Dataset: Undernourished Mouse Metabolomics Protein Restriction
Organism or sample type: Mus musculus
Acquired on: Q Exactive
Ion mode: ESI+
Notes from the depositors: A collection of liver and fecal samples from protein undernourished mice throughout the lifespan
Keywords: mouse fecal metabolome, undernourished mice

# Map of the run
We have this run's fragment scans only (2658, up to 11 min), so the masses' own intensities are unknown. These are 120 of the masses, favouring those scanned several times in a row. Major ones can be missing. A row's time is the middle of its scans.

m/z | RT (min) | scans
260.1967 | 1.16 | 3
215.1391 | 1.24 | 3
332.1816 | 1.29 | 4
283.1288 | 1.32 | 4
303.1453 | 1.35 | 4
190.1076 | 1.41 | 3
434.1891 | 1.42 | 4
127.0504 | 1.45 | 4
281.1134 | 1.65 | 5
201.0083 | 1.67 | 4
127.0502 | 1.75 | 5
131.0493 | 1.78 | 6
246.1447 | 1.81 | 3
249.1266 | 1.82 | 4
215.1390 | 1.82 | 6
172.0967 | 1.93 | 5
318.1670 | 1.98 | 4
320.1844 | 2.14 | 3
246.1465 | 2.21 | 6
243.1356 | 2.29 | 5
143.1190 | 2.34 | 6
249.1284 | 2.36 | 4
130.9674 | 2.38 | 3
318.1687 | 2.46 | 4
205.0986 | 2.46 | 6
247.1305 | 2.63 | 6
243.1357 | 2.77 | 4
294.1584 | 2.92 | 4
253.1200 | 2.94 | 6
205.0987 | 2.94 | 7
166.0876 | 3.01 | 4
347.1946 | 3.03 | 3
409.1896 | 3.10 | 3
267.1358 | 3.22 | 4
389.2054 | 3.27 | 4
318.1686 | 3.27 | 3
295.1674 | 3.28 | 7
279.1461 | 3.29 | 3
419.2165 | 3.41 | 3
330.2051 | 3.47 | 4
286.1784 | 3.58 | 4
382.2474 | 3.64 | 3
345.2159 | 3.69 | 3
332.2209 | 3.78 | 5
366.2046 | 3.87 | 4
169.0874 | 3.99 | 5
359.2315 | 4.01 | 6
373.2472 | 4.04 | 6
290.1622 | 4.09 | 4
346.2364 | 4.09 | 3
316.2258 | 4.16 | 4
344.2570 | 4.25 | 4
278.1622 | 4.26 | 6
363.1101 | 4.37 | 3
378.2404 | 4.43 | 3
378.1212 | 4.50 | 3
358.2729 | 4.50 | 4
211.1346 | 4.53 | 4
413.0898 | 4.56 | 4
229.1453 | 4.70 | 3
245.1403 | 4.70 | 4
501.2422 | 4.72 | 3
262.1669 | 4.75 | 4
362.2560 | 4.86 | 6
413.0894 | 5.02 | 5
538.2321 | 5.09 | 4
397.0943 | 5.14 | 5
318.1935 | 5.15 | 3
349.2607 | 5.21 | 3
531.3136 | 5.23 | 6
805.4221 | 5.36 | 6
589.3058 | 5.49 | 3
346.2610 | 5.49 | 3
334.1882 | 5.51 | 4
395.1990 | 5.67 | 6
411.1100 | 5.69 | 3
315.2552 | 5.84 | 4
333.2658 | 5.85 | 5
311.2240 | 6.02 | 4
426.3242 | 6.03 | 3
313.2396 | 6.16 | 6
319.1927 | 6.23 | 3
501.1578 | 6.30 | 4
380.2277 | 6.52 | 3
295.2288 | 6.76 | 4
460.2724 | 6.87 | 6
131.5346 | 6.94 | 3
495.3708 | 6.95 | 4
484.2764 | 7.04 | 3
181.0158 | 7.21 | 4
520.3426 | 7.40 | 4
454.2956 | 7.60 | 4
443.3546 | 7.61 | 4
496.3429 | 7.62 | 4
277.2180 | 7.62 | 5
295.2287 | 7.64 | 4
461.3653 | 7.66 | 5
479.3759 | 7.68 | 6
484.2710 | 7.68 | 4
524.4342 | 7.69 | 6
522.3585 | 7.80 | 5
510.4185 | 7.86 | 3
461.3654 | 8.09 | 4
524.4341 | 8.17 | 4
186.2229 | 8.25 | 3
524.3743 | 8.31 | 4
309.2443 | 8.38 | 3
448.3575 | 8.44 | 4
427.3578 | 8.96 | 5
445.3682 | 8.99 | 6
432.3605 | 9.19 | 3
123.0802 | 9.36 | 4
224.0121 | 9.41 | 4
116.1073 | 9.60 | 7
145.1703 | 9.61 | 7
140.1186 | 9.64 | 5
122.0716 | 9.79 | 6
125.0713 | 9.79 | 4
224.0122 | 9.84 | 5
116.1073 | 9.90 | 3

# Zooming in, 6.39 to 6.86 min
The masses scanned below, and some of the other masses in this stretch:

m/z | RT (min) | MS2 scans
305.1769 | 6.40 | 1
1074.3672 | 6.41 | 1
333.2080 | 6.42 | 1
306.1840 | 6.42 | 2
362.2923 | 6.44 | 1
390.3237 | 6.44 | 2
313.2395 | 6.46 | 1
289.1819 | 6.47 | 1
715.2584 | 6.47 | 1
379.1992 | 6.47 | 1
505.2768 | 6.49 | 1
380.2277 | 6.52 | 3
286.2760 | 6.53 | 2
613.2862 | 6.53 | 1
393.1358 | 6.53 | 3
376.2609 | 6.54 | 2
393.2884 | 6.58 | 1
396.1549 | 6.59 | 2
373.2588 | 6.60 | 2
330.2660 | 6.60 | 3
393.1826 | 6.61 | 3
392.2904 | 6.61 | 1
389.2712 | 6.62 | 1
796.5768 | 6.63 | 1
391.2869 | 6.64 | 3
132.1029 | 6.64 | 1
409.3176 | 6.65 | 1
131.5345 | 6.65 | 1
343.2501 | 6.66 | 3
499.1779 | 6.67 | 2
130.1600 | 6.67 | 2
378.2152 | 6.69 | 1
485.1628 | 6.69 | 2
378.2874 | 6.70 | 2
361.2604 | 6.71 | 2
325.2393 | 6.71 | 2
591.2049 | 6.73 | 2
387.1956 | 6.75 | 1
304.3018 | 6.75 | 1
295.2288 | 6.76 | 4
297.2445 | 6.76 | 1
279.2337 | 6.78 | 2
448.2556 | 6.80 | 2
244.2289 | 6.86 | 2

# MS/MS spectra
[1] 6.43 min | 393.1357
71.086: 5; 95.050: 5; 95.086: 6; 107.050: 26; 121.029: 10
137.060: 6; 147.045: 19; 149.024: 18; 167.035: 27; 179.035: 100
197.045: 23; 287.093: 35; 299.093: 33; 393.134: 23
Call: C23H21O6+; most likely C23H20O6 as [M+H]+. No structure assigned. Likely class: Diarylheptanoids.
Structure candidates for C23H20O6 [M+H]+, most likely first: COc1cc(O)c(Cc2ccccc2O)c(O)c1C(=O)C=Cc1ccc(O)cc1 (0.17); methylphelligrin A, COc1cc2c(c(O)c1Cc1ccccc1O)C(=O)CC(c1ccc(O)cc1)O2 (0.14); Methylphelligrin B, COc1cc(O)c2c(c1Cc1ccccc1O)OC(c1ccc(O)cc1)CC2=O (0.11); COc1cc(O)c(Cc2ccccc2O)c2c1C(=O)CC(c1ccc(O)cc1)O2 (in silico) (0.10); other (0.48)
Assigned peaks: 393.134: C23H21O6+ precursor; 299.093: C17H15O5+ (loss of C6H6O); 287.093: C16H15O5+; 197.045: C9H9O5+; 179.035: C9H7O4+; 167.035: C8H7O4+; 149.024: C8H5O3+; 147.045: C9H7O2+; 137.060: C8H9O2+; 121.029: C7H5O2+; 107.050: C7H7O+; 95.086: C7H11+; 95.050: C6H7O+; 71.086: C5H11+

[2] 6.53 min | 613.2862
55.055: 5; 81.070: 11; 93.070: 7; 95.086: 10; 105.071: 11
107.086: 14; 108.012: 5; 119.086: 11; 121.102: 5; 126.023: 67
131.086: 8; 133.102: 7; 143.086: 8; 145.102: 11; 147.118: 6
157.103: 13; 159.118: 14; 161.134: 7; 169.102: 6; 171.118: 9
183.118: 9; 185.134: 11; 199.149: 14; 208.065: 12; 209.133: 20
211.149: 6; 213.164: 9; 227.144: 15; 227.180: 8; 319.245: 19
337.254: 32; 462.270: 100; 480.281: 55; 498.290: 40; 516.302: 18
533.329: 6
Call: [M+NH4]+ of C26H45NO10S2; a weak lead is 3-Sulfocholyltaurine, CC(CCC(=O)NCCS(=O)(=O)O)C1CCC2C3C(O)CC4CC(OS(=O)(=O)O)CCC4(C)C3CC(O)C12C or something close to it. Likely class: Steroids and steroid derivatives.
Structure candidates for C26H45NO10S2 [M+NH4]+, most likely first: 3-Sulfocholyltaurine, CC(CCC(=O)NCCS(=O)(=O)O)C1CCC2C3C(O)CC4CC(OS(=O)(=O)O)CCC4(C)C3CC(O)C12C (0.26); CC(CCC(=O)NCCS(=O)(=O)O)C1CCC2C3C(OS(=O)(=O)O)CC4CC(O)CCC4(C)C3CC(O)C12C (0.16); other (0.58)
Assigned peaks: 533.329: C26H49N2O7S+ (loss of SO3); 516.302: C26H46NO7S+ (loss of H3NO3S); 480.281: C22H42NO10+; 227.180: C17H23+; 227.144: C16H19O+; 213.164: C16H21+; 211.149: C16H19+; 208.065: C7H14NO4S+; 199.149: C15H19+; 185.134: C14H17+; 183.118: C14H15+; 171.118: C13H15+; 169.102: C13H13+; 161.134: C12H17+; 159.118: C12H15+; 157.103: C12H13+; 147.118: C11H15+; 145.102: C11H13+; 143.086: C11H11+; 133.102: C10H13+; 131.086: C10H11+; 126.023: C2H8NO3S+; 121.102: C9H13+; 119.086: C9H11+; 108.012: C2H6NO2S+; 107.086: C8H11+; 105.071: C8H9+; 95.086: C7H11+; 93.070: C7H9+; 81.070: C6H9+; 55.055: C4H7+

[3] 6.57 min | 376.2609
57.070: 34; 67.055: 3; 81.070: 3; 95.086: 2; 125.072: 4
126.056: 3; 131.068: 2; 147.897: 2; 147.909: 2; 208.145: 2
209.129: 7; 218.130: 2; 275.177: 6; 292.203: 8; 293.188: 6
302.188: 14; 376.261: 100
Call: [M+H]+ of C21H33N3O3, probably CC(C)(C)C(=O)Nc1cc(NC(=O)C(C)(C)C)cc(NC(=O)C(C)(C)C)c1. Likely class: Benzene and substituted derivatives.
Structure candidates for C21H33N3O3 [M+H]+, most likely first: CC(C)(C)C(=O)Nc1cc(NC(=O)C(C)(C)C)cc(NC(=O)C(C)(C)C)c1 (0.74); other (0.26)
Assigned peaks: 376.261: C21H34N3O3+ precursor; 302.188: C17H24N3O2+ (loss of C4H10O); 293.188: C16H25N2O3+ (loss of C5H9N); 292.203: C16H26N3O2+ (loss of C5H8O); 275.177: C16H23N2O2+; 218.130: C12H16N3O+; 209.129: C11H17N2O2+; 208.145: C11H18N3O+; 126.056: C6H8NO2+; 125.072: C6H9N2O+; 95.086: C7H11+; 81.070: C6H9+; 67.055: C5H7+; 57.070: C4H9+

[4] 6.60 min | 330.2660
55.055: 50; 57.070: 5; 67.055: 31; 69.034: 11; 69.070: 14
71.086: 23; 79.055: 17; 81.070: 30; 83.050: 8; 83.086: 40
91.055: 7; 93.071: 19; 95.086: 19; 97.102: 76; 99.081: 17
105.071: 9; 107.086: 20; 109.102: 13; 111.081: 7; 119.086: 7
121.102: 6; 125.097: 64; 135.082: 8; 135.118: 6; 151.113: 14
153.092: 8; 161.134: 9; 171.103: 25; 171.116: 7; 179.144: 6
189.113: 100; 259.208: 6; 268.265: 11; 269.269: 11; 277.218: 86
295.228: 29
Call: C18H36NO4+; most likely C18H32O4 as [M+NH4]+. No structure assigned. Likely class: Fatty Acyls.
Assigned peaks: 295.228: C18H31O3+ (loss of H2O + NH3); 277.218: C18H29O2+ (loss of 2 H2O + NH3); 268.265: C17H34NO+ (loss of CH2O3); 259.208: C18H27O+; 189.113: C9H17O4+; 179.144: C12H19O+; 171.103: C9H15O3+; 161.134: C12H17+; 153.092: C9H13O2+; 151.113: C10H15O+; 135.118: C10H15+; 135.082: C9H11O+; 125.097: C8H13O+; 121.102: C9H13+; 119.086: C9H11+; 111.081: C7H11O+; 109.102: C8H13+; 107.086: C8H11+; 105.071: C8H9+; 99.081: C6H11O+; 97.102: C7H13+; 95.086: C7H11+; 93.071: C7H9+; 91.055: C7H7+; 83.086: C6H11+; 83.050: C5H7O+; 81.070: C6H9+; 79.055: C6H7+; 71.086: C5H11+; 69.070: C5H9+; 69.034: C4H5O+; 67.055: C5H7+; 57.070: C4H9+; 55.055: C4H7+

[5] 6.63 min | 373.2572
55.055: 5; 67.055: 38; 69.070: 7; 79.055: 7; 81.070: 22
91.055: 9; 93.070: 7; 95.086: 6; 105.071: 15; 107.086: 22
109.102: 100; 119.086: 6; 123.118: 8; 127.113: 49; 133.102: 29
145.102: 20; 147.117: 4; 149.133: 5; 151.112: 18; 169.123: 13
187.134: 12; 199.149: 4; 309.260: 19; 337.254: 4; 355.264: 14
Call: By mass alone: 145.102 C11H13+, 133.102 C10H13+, 123.118 C9H15+, 119.086 C9H11+, 109.102 C8H13+, 107.086 C8H11+, 105.071 C8H9+, 95.086 C7H11+, 93.070 C7H9+, 91.055 C7H7+, 81.070 C6H9+, 79.055 C6H7+, 69.070 C5H9+, 67.055 C5H7+. Tentative formulas, best first: C27H33O+, score 0.08.

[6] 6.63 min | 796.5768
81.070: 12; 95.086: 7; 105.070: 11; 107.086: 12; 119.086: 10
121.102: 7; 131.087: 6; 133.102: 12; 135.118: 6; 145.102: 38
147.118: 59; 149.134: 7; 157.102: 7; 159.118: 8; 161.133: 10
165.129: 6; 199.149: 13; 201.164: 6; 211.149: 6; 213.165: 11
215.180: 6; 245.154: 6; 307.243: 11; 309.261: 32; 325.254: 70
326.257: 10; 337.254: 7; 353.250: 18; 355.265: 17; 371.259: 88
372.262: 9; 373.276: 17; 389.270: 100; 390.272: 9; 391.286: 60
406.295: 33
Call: C48H78NO8+; most likely C48H74O8 as [M+NH4]+. No structure assigned.
Structure candidates for C48H74O8 [M+NH4]+, most likely first: CC(CCC(=O)O)C1CCC2C3CCC4CC(OC(=O)CCC(C)C5CCC6C7C(O)CC8CC(O)CCC8(C)C7CC(=O)C56C)CCC4(C)C3CC(=O)C12C (in silico) (0.14); CC(CCC(=O)OC1CCC2(C)C(C1)CC(O)C1C2CC(=O)C2(C)C(C(C)CCC(=O)O)CCC12)C1CCC2C3CCC4CC(O)CCC4(C)C3CC(=O)C12C (in silico) (0.03); other (0.83)
Assigned peaks: 391.286: C24H39O4+; 389.270: C24H37O4+; 373.276: C24H37O3+; 371.259: C24H35O3+; 355.265: C24H35O2+; 353.250: C24H33O2+; 337.254: C24H33O+; 325.254: C23H33O+; 309.261: C23H33+; 307.243: C23H31+; 245.154: C16H21O2+; 215.180: C16H23+; 213.165: C16H21+; 211.149: C16H19+; 201.164: C15H21+; 199.149: C15H19+; 165.129: C11H17O+; 161.133: C12H17+; 159.118: C12H15+; 157.102: C12H13+; 149.134: C11H17+; 147.118: C11H15+; 145.102: C11H13+; 135.118: C10H15+; 133.102: C10H13+; 131.087: C10H11+; 121.102: C9H13+; 119.086: C9H11+; 107.086: C8H11+; 105.070: C8H9+; 95.086: C7H11+; 81.070: C6H9+

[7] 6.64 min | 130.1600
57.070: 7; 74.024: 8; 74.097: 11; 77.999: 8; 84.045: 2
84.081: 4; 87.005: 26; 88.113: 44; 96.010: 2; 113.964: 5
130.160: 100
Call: Ion formula C8H20N+; adduct and structure open. Likely class: Organonitrogen compounds.
Assigned peaks: 130.160: C8H20N+ precursor; 88.113: C5H14N+ (loss of C3H6); 74.097: C4H12N+ (loss of C4H8); 57.070: C4H9+ (loss of C4H11N)

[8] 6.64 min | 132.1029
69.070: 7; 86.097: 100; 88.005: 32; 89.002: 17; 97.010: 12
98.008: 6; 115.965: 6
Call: C6H14NO2+; most likely C6H13NO2 as [M+H]+. No structure assigned. Likely class: Carboxylic acids and derivatives.
Structure candidates for C6H13NO2 [M+H]+, most likely first: Leucine, CC(C)CC(N)C(=O)O (0.13); Isoleucine, CCC(C)C(N)C(=O)O (0.06); Norleucine, CCCCC(N)C(=O)O (0.04); other (0.77)
Assigned peaks: 86.097: C5H12N+ (loss of CH2O2); 69.070: C5H9+ (loss of CH5NO2)

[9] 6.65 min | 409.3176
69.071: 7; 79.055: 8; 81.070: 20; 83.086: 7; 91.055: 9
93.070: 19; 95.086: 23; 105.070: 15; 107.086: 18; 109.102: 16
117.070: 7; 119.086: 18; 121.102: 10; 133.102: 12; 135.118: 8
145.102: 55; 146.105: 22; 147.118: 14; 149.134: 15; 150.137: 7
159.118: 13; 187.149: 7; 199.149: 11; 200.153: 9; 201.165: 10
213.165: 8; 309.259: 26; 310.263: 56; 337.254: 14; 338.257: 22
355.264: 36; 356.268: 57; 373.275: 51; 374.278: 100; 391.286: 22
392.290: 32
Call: Ion formula C24H42NO4+; adduct and structure open. Likely class: Steroids and steroid derivatives. The selected precursor is its M+1 isotope peak.

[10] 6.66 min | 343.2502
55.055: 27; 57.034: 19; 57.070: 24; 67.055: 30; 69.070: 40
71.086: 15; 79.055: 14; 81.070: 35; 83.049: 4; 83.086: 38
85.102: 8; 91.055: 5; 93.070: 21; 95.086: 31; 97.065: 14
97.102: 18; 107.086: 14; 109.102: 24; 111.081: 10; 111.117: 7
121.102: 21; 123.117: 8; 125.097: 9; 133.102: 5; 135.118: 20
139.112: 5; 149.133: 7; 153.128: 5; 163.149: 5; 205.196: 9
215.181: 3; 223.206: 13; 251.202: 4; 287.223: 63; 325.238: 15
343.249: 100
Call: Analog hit: MG 16:1 | [M+H-H2O]+ | delta +31.9898 | +O2. (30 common, 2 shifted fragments) That gives C19H35O5+. Reads as two more oxygens. The scaffold is a hypothesis.
Assigned peaks: 343.249: C19H35O5+ precursor; 251.202: C16H27O2+ (loss of C3H8O3); 163.149: C12H19+; 153.128: C10H17O+; 149.133: C11H17+; 139.112: C9H15O+; 135.118: C10H15+; 125.097: C8H13O+; 123.117: C9H15+; 121.102: C9H13+; 111.117: C8H15+; 111.081: C7H11O+; 109.102: C8H13+; 107.086: C8H11+; 97.102: C7H13+; 97.065: C6H9O+; 95.086: C7H11+; 93.070: C7H9+; 85.102: C6H13+; 83.086: C6H11+; 83.049: C5H7O+; 81.070: C6H9+; 79.055: C6H7+; 71.086: C5H11+; 69.070: C5H9+; 67.055: C5H7+; 57.070: C4H9+; 57.034: C3H5O+; 55.055: C4H7+

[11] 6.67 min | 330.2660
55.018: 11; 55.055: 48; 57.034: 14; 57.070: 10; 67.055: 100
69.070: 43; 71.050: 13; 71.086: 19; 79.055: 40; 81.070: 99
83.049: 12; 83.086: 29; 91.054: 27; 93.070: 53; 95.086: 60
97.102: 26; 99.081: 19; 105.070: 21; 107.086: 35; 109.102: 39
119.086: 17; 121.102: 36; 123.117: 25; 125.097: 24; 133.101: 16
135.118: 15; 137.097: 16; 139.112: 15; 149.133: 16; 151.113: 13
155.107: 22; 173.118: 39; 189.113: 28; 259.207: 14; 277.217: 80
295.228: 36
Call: C18H36NO4+; most likely C18H32O4 as [M+NH4]+. No structure assigned.
Assigned peaks: 295.228: C18H31O3+ (loss of H2O + NH3); 277.217: C18H29O2+ (loss of 2 H2O + NH3); 259.207: C18H27O+; 189.113: C9H17O4+; 173.118: C9H17O3+; 155.107: C9H15O2+; 151.113: C10H15O+; 149.133: C11H17+; 139.112: C9H15O+; 137.097: C9H13O+; 135.118: C10H15+; 133.101: C10H13+; 125.097: C8H13O+; 123.117: C9H15+; 121.102: C9H13+; 119.086: C9H11+; 109.102: C8H13+; 107.086: C8H11+; 105.070: C8H9+; 99.081: C6H11O+; 97.102: C7H13+; 95.086: C7H11+; 93.070: C7H9+; 91.054: C7H7+; 83.086: C6H11+; 83.049: C5H7O+; 81.070: C6H9+; 79.055: C6H7+; 71.086: C5H11+; 71.050: C4H7O+; 69.070: C5H9+; 67.055: C5H7+; 57.070: C4H9+; 57.034: C3H5O+; 55.055: C4H7+; 55.018: C3H3O+

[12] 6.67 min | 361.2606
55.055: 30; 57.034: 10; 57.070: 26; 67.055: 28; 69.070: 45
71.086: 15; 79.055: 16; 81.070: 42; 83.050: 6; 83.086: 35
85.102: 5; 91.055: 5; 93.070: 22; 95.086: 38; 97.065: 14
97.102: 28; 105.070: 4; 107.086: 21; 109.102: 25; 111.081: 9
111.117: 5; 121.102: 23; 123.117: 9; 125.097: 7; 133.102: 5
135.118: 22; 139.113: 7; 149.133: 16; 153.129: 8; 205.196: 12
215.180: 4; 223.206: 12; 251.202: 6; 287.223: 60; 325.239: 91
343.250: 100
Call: A weak lead: MG 16:1;O2, C19H36O6, [M+H]+.
Assigned peaks: 343.250: C19H35O5+ (loss of H2O); 325.239: C19H33O4+ (loss of 2 H2O); 287.223: C16H31O4+ (loss of C3H6O2); 251.202: C16H27O2+; 223.206: C15H27O+; 215.180: C16H23+; 153.129: C10H17O+; 149.133: C11H17+; 139.113: C9H15O+; 135.118: C10H15+; 133.102: C10H13+; 125.097: C8H13O+; 123.117: C9H15+; 121.102: C9H13+; 111.117: C8H15+; 111.081: C7H11O+; 109.102: C8H13+; 107.086: C8H11+; 105.070: C8H9+; 97.102: C7H13+; 97.065: C6H9O+; 95.086: C7H11+; 93.070: C7H9+; 91.055: C7H7+; 85.102: C6H13+; 83.086: C6H11+; 83.050: C5H7O+; 81.070: C6H9+; 79.055: C6H7+; 71.086: C5H11+; 69.070: C5H9+; 67.055: C5H7+; 57.070: C4H9+; 57.034: C3H5O+; 55.055: C4H7+

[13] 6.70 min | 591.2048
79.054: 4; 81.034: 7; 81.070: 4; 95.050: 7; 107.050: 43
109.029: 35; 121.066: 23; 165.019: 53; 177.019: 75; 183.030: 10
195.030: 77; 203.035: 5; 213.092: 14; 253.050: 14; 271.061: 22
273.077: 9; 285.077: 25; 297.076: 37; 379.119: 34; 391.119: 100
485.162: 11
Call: C36H31O8+; most likely C36H30O8 as [M+H]+. No structure assigned. Likely class: Diarylheptanoids.
Assigned peaks: 485.162: C29H25O7+; 391.119: C23H19O6+; 379.119: C22H19O6+; 297.076: C17H13O5+; 285.077: C16H13O5+; 273.077: C15H13O5+; 271.061: C15H11O5+; 253.050: C15H9O4+; 213.092: C14H13O2+; 203.035: C11H7O4+; 195.030: C9H7O5+; 183.030: C8H7O5+; 177.019: C9H5O4+; 165.019: C8H5O4+; 121.066: C8H9O+; 109.029: C6H5O2+; 107.050: C7H7O+; 95.050: C6H7O+; 81.070: C6H9+; 81.034: C5H5O+; 79.054: C6H7+

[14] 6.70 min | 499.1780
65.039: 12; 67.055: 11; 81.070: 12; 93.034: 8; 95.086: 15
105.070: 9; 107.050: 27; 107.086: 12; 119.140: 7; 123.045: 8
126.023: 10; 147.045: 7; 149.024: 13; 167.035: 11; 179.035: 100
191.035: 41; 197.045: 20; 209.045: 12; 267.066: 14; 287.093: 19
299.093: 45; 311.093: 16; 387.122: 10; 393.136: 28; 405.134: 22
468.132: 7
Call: C30H27O7+; most likely C30H26O7 as [M+H]+. No structure assigned. Likely class: Diarylheptanoids.
Structure candidates for C30H26O7 [M+H]+, most likely first: COc1c(Cc2ccccc2O)c(O)c2c(c1Cc1ccccc1O)OC(c1ccc(O)cc1)CC2=O (in silico) (0.04); COc1c(Cc2ccccc2O)c(O)c(Cc2ccccc2O)c(O)c1C(=O)C=Cc1cccc(O)c1 (in silico) (0.03); COc1c(Cc2ccccc2O)c(O)c(Cc2ccccc2O)c2c1C(=O)CC(c1ccc(O)cc1)O2 (in silico) (0.03); other (0.90)
Assigned peaks: 405.134: C24H21O6+ (loss of C6H6O); 393.136: C23H21O6+; 311.093: C18H15O5+; 299.093: C17H15O5+; 287.093: C16H15O5+; 267.066: C16H11O4+; 209.045: C10H9O5+; 197.045: C9H9O5+; 191.035: C10H7O4+; 179.035: C9H7O4+; 167.035: C8H7O4+; 149.024: C8H5O3+; 147.045: C9H7O2+; 123.045: C7H7O2+; 107.086: C8H11+; 107.050: C7H7O+; 105.070: C8H9+; 95.086: C7H11+; 93.034: C6H5O+; 81.070: C6H9+; 67.055: C5H7+; 65.039: C5H5+

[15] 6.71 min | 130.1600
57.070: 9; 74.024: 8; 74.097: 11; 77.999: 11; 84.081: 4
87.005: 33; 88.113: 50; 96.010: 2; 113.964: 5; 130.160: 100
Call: Ion formula C8H20N+; adduct and structure open. Likely class: Organonitrogen compounds.
Assigned peaks: 130.160: C8H20N+ precursor; 88.113: C5H14N+ (loss of C3H6); 74.097: C4H12N+ (loss of C4H8); 57.070: C4H9+ (loss of C4H11N)

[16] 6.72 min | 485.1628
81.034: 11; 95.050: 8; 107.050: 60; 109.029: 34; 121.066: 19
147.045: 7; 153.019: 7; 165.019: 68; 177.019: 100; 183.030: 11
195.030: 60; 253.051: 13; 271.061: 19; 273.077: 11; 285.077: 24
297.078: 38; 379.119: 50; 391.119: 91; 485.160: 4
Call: C29H25O7+; most likely C29H24O7 as [M+H]+. No structure assigned. Likely class: Diarylheptanoids.
Structure candidates for C29H24O7 [M+H]+, most likely first: O=C1CC(c2ccc(O)cc2)Oc2c(Cc3cccc(O)c3)c(O)c(Cc3ccccc3O)c(O)c21 (in silico) (0.07); O=C1c2c(O)c(Cc3ccc(O)cc3)c(O)c(Cc3ccc(O)cc3)c2OC(c2ccccc2)C1O (0.03); other (0.90)
Assigned peaks: 485.160: C29H25O7+ precursor; 391.119: C23H19O6+ (loss of C6H6O); 379.119: C22H19O6+; 297.078: C17H13O5+; 285.077: C16H13O5+; 273.077: C15H13O5+; 271.061: C15H11O5+; 253.051: C15H9O4+; 195.030: C9H7O5+; 183.030: C8H7O5+; 177.019: C9H5O4+; 165.019: C8H5O4+; 153.019: C7H5O4+; 147.045: C9H7O2+; 121.066: C8H9O+; 109.029: C6H5O2+; 107.050: C7H7O+; 95.050: C6H7O+; 81.034: C5H5O+

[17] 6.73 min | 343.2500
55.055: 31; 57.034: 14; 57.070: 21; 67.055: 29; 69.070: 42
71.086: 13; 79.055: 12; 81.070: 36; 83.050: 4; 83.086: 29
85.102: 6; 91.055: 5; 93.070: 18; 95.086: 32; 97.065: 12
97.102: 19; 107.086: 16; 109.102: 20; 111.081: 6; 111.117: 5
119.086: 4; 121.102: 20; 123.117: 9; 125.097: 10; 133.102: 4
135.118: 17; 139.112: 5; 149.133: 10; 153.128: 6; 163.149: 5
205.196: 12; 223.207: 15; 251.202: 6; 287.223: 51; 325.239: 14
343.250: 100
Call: Comes out with scan 12, and together they fit one molecule, C19H36O6, as [M+H]+ there and [M+H-H2O]+ here. That would make the ion C19H35O5+.
Assigned peaks: 343.250: C19H35O5+ precursor; 251.202: C16H27O2+ (loss of C3H8O3); 163.149: C12H19+; 153.128: C10H17O+; 149.133: C11H17+; 139.112: C9H15O+; 135.118: C10H15+; 125.097: C8H13O+; 123.117: C9H15+; 121.102: C9H13+; 119.086: C9H11+; 111.117: C8H15+; 111.081: C7H11O+; 109.102: C8H13+; 107.086: C8H11+; 97.102: C7H13+; 97.065: C6H9O+; 95.086: C7H11+; 93.070: C7H9+; 85.102: C6H13+; 83.086: C6H11+; 83.050: C5H7O+; 81.070: C6H9+; 79.055: C6H7+; 71.086: C5H11+; 69.070: C5H9+; 67.055: C5H7+; 57.070: C4H9+; 57.034: C3H5O+; 55.055: C4H7+

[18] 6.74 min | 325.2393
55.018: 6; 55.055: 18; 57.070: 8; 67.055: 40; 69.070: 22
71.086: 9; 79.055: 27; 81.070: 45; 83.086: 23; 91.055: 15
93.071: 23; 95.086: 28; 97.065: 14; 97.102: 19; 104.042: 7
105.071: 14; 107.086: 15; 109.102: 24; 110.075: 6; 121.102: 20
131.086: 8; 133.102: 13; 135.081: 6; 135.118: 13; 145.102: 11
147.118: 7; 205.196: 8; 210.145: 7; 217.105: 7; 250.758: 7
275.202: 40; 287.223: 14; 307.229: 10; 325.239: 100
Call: Elutes with scan 12, and the two masses fit one molecule, C19H36O6, as [M+H]+ there and [M+H-2H2O]+ here. That would make the ion C19H33O4+.
Assigned peaks: 325.239: C19H33O4+ precursor; 307.229: C19H31O3+ (loss of H2O); 147.118: C11H15+; 145.102: C11H13+; 135.118: C10H15+; 135.081: C9H11O+; 133.102: C10H13+; 131.086: C10H11+; 121.102: C9H13+; 109.102: C8H13+; 107.086: C8H11+; 105.071: C8H9+; 97.102: C7H13+; 97.065: C6H9O+; 95.086: C7H11+; 93.071: C7H9+; 91.055: C7H7+; 83.086: C6H11+; 81.070: C6H9+; 79.055: C6H7+; 71.086: C5H11+; 69.070: C5H9+; 67.055: C5H7+; 57.070: C4H9+; 55.055: C4H7+; 55.018: C3H3O+

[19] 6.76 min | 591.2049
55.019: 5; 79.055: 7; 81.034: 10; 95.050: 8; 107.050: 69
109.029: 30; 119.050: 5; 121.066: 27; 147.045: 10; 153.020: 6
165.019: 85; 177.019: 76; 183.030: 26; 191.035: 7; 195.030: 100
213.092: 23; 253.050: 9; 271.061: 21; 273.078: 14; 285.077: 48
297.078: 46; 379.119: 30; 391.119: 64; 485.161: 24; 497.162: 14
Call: C36H31O8+; most likely C36H30O8 as [M+H]+. No structure assigned. Likely class: Diarylheptanoids.
Assigned peaks: 497.162: C30H25O7+ (loss of C6H6O); 485.161: C29H25O7+; 391.119: C23H19O6+; 379.119: C22H19O6+; 297.078: C17H13O5+; 285.077: C16H13O5+; 273.078: C15H13O5+; 271.061: C15H11O5+; 253.050: C15H9O4+; 213.092: C14H13O2+; 195.030: C9H7O5+; 191.035: C10H7O4+; 183.030: C8H7O5+; 177.019: C9H5O4+; 165.019: C8H5O4+; 153.020: C7H5O4+; 147.045: C9H7O2+; 121.066: C8H9O+; 119.050: C8H7O+; 109.029: C6H5O2+; 107.050: C7H7O+; 95.050: C6H7O+; 81.034: C5H5O+; 79.055: C6H7+; 55.019: C3H3O+

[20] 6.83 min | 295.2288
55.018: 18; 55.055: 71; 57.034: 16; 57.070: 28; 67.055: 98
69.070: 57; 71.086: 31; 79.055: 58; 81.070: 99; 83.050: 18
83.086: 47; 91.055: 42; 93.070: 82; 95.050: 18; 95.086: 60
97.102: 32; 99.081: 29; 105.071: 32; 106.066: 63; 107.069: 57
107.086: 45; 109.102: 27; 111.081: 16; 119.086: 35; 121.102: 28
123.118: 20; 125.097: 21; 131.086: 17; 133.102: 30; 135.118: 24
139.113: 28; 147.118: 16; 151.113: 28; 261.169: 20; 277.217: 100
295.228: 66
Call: Ion formula C18H31O3+; adduct and structure open.
Assigned peaks: 295.228: C18H31O3+ precursor; 277.217: C18H29O2+ (loss of H2O); 151.113: C10H15O+; 147.118: C11H15+; 139.113: C9H15O+; 135.118: C10H15+; 133.102: C10H13+; 131.086: C10H11+; 125.097: C8H13O+; 123.118: C9H15+; 121.102: C9H13+; 119.086: C9H11+; 111.081: C7H11O+; 109.102: C8H13+; 107.086: C8H11+; 105.071: C8H9+; 99.081: C6H11O+; 97.102: C7H13+; 95.086: C7H11+; 95.050: C6H7O+; 93.070: C7H9+; 91.055: C7H7+; 83.086: C6H11+; 83.050: C5H7O+; 81.070: C6H9+; 79.055: C6H7+; 71.086: C5H11+; 69.070: C5H9+; 67.055: C5H7+; 57.070: C4H9+; 57.034: C3H5O+; 55.055: C4H7+; 55.018: C3H3O+

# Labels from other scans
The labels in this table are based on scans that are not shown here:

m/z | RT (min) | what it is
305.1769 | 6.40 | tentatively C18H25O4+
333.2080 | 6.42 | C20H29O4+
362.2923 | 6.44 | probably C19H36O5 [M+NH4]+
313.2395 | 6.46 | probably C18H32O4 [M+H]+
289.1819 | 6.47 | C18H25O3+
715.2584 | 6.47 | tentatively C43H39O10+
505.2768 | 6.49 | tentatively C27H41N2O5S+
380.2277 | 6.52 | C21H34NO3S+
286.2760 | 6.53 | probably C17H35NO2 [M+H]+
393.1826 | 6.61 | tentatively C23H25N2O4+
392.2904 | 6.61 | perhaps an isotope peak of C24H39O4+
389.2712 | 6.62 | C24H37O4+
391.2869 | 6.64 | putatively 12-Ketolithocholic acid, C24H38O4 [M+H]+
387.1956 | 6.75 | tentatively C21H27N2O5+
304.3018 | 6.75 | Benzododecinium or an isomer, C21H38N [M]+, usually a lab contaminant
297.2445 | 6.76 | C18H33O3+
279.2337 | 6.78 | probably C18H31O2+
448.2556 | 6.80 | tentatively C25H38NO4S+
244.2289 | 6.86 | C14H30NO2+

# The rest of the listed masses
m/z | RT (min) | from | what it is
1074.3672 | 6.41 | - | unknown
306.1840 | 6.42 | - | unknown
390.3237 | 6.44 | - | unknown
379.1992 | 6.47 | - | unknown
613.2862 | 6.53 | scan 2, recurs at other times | tentatively 3-Sulfocholyltaurine or an isomer, C26H45NO10S2 [M+NH4]+ (perhaps background, or a peak's tail)
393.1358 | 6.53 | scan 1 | probably C23H20O6 [M+H]+
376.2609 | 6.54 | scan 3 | likely CC(C)(C)C(=O)Nc1cc(NC(=O)C(C)(C)C)cc(NC(=O)C(C)(C)C)c1, C21H33N3O3 [M+H]+, usually a lab contaminant
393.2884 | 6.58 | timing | probably [M+NH4]+ of the molecule that gives 376.2609 (C21H33N3O3), usually a lab contaminant
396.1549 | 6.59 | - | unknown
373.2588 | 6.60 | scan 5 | unknown
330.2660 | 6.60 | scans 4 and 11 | probably C18H32O4 [M+NH4]+
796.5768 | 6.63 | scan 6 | probably C48H74O8 [M+NH4]+
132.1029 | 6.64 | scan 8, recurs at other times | probably C6H13NO2 [M+H]+ (perhaps background, or a peak's tail)
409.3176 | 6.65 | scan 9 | perhaps an isotope peak of C24H42NO4+
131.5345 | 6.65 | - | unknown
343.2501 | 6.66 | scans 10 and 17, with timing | probably [M+H-H2O]+ of the molecule that gives 361.2604 (tentatively MG 16:1;O2)
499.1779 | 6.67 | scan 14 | probably C30H26O7 [M+H]+
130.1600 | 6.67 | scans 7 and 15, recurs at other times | C8H20N+ (perhaps background, or a peak's tail)
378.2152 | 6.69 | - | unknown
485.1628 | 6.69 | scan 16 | probably C29H24O7 [M+H]+
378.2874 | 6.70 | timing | probably [M+NH4]+ of the molecule that gives 361.2604 (tentatively MG 16:1;O2)
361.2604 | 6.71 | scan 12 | tentatively MG 16:1;O2, C19H36O6 [M+H]+
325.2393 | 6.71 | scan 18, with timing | probably [M+H-2H2O]+ of the molecule that gives 361.2604 (tentatively MG 16:1;O2)
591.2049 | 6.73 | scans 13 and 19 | probably C36H30O8 [M+H]+
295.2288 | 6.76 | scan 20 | C18H31O3+

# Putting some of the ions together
- At 6.54 min, 2 masses probably come from one molecule, likely CC(C)(C)C(=O)Nc1cc(NC(=O)C(C)(C)C)cc(NC(=O)C(C)(C)C)c1 (C21H33N3O3), usually a lab contaminant: 376.2609 [M+H]+ and 393.2884 [M+NH4]+.
- At 6.71 min, 4 masses probably come from one molecule, tentatively MG 16:1;O2 (C19H36O6): 361.2604 [M+H]+, 378.2874 [M+NH4]+, 343.2501 [M+H-H2O]+ and 325.2393 [M+H-2H2O]+.